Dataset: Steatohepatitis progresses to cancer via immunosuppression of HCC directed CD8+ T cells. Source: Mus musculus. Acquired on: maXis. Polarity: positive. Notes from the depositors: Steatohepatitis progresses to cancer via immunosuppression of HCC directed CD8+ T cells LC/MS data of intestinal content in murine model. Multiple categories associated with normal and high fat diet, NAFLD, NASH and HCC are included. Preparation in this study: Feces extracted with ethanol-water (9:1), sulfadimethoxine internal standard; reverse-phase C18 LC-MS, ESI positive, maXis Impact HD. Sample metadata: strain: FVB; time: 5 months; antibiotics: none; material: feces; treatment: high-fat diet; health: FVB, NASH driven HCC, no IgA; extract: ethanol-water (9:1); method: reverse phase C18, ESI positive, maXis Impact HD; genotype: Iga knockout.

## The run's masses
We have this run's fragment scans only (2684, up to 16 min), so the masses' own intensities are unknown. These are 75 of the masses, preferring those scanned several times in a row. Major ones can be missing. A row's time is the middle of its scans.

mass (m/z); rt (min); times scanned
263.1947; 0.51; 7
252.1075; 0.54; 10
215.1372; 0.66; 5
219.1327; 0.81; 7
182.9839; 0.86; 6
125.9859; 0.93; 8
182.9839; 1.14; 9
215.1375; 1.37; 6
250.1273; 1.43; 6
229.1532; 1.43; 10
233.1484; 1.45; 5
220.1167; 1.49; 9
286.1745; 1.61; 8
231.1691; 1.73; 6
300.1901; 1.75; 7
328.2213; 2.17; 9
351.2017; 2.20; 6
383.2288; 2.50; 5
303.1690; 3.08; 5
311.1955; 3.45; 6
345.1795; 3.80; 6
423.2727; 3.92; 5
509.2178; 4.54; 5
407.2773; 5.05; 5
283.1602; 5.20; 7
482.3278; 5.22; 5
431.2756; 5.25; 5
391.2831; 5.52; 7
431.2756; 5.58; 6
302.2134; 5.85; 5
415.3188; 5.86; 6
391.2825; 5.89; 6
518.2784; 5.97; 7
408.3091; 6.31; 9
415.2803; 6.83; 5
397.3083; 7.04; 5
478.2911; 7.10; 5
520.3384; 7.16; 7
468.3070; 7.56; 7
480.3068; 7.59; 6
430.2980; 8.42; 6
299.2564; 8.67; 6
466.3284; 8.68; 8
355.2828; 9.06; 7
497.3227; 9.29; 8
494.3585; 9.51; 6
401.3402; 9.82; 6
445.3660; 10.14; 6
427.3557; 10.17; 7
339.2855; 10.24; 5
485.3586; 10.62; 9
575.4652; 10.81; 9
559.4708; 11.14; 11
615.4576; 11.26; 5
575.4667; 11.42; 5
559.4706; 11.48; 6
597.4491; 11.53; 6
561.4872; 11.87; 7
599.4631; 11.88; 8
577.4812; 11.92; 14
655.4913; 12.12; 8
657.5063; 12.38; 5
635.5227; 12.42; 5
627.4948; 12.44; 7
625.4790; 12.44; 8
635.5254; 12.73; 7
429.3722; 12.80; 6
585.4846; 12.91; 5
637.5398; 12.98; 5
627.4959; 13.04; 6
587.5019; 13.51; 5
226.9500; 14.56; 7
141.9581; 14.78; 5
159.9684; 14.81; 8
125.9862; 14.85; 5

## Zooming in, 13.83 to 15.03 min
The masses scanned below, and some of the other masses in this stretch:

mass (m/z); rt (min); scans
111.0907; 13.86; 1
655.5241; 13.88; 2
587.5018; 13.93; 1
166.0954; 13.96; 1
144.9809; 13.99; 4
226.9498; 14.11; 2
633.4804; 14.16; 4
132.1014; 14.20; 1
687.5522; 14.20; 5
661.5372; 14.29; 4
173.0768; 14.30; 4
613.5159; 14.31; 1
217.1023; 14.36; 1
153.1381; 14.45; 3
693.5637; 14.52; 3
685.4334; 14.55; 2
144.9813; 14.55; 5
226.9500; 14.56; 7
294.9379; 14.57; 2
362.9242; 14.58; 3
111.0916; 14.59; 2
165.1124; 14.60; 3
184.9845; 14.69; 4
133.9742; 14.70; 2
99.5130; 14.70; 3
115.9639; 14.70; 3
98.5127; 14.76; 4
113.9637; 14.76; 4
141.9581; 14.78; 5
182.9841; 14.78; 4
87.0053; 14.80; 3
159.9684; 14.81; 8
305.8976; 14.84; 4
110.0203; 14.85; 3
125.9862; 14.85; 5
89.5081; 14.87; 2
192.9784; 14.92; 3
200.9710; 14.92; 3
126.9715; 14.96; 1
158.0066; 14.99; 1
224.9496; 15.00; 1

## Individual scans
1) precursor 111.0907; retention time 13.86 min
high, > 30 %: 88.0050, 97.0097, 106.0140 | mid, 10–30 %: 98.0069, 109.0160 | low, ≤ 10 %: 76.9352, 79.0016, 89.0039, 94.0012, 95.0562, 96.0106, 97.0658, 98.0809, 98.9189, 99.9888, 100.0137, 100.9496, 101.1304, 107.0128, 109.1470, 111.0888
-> Ion formula probably C6H11N2+. A better scan would help confirm this. Some main peaks are unassigned, so the spectrum may be mixed.

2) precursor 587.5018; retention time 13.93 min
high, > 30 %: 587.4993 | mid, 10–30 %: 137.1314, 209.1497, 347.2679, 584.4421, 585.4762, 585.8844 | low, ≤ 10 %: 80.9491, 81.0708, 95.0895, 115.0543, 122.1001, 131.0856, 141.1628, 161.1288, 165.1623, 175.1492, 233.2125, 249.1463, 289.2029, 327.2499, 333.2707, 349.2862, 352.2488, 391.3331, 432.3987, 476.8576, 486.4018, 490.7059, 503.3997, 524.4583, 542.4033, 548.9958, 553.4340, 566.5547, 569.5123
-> Ion formula probably C38H67O4+. A better scan would help confirm this.

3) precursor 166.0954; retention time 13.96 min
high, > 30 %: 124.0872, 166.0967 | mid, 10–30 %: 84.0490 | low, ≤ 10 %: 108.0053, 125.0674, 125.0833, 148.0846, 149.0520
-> Likely formula C8H11N3O ([M+H]+, ion C8H12N3O+).
Candidates for C8H11N3O [M+H]+, with the chance of each: N-(4,6-dimethylpyrimidin-2-yl)acetamide, CC(=O)Nc1nc(C)cc(C)n1: 0.18; N-(2,4-diaminophenyl)acetamide, CC(=O)Nc1ccc(N)cc1N: 0.05; something else: 0.77
Peak assignments: 124.0872 C6H10N3+ (loss of C2H2O); 166.0967 precursor

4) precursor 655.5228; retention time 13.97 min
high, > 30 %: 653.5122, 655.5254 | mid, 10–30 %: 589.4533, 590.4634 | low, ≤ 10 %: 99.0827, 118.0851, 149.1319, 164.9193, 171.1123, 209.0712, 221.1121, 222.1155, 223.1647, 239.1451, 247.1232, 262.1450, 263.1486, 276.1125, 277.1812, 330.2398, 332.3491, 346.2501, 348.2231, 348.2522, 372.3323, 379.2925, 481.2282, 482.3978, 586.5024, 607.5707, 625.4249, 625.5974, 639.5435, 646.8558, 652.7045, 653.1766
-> Reads as inorganic or metal-containing ion. A better scan would help confirm this.

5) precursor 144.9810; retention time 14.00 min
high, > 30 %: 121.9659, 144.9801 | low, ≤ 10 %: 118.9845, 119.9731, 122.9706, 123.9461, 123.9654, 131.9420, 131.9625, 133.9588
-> Reads as inorganic or metal-containing ion.

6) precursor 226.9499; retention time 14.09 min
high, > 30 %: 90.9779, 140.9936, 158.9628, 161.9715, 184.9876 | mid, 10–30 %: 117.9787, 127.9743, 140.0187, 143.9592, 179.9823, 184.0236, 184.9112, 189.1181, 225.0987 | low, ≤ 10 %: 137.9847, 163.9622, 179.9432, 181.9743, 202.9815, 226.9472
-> Reads as salt cluster ion. A better scan would help confirm this.

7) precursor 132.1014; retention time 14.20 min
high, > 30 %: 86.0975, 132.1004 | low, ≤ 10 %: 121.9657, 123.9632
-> Ion formula C6H14NO2+; adduct and structure open.

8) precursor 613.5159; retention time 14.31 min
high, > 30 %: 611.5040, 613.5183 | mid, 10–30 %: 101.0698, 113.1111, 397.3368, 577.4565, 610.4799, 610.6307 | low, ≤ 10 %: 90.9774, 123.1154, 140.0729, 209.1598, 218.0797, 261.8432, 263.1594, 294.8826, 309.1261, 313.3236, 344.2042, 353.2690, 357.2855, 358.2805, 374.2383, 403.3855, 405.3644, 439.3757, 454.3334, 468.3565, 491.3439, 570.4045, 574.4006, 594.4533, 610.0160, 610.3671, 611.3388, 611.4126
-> Ion formula probably C40H69O4+.

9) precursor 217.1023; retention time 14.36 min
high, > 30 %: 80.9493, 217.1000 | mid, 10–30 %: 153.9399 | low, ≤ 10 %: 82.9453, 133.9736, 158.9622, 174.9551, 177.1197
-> Reads as inorganic or metal-containing ion. A better scan would help confirm this.

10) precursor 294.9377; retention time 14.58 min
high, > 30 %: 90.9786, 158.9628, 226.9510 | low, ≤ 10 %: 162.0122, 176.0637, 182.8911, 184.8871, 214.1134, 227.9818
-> Reads as salt cluster ion.

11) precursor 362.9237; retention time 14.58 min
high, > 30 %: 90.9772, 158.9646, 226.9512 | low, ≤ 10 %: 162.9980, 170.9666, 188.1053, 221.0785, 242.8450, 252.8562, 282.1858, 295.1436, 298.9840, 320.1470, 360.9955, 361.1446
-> Reads as salt cluster ion.

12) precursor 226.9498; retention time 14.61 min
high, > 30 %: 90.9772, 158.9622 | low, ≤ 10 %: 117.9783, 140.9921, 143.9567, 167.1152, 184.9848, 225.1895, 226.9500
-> Reads as salt cluster ion.

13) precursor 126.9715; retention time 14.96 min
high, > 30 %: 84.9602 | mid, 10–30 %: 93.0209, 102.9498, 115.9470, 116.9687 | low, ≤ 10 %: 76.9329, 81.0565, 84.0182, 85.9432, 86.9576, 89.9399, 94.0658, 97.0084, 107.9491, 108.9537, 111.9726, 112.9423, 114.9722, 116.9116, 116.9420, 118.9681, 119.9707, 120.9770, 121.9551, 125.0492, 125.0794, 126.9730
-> Reads as inorganic or metal-containing ion.

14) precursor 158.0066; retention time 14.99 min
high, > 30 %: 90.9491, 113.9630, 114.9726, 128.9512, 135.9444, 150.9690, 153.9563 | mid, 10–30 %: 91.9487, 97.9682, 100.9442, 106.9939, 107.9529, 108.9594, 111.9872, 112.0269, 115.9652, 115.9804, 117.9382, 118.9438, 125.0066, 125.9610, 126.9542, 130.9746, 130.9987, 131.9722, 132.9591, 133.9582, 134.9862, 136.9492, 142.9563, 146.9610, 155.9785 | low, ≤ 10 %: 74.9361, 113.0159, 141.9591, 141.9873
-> Reads as inorganic or metal-containing ion.

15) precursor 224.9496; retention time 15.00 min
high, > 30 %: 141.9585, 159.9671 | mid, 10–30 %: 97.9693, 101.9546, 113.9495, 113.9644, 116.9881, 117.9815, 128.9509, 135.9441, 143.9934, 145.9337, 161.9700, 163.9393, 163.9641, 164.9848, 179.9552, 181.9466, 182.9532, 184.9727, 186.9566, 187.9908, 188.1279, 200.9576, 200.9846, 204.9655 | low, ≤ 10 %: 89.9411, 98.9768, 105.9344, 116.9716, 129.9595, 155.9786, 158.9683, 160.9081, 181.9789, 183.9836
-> Reads as inorganic or metal-containing ion.

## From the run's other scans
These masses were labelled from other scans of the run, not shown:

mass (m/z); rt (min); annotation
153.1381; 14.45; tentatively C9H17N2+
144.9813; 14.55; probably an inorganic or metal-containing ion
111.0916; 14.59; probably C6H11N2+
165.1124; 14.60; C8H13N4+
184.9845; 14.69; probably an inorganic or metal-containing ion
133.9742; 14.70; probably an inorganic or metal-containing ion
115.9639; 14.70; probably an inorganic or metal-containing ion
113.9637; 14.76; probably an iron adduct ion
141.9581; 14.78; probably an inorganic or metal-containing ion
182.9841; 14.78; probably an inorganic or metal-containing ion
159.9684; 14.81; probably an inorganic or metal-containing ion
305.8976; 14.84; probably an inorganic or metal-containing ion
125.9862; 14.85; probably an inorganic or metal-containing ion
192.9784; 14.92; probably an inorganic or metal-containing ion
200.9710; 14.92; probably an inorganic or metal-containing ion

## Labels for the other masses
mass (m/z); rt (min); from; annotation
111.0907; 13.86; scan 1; tentatively C6H11N2+ (the spectrum may be mixed)
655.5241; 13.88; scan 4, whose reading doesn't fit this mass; not assigned
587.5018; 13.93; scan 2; tentatively C38H67O4+
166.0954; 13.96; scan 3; probably C8H11N3O [M+H]+
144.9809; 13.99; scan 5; probably an inorganic or metal-containing ion
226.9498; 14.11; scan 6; probably a salt cluster ion
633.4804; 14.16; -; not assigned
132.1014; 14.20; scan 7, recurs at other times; probably C6H14NO2+ (perhaps background, or a peak's tail)
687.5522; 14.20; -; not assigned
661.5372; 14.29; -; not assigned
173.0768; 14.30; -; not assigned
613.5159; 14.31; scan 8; tentatively C40H69O4+
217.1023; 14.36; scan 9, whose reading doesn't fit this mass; not assigned
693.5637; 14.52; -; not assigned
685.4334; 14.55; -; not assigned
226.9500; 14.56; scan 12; probably a salt cluster ion
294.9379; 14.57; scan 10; probably a salt cluster ion
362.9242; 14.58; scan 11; probably a salt cluster ion
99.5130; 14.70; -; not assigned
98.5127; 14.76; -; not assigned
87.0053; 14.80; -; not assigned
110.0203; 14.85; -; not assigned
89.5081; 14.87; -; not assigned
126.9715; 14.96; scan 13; probably an inorganic or metal-containing ion
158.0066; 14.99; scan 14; probably an inorganic or metal-containing ion
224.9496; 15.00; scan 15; probably an inorganic or metal-containing ion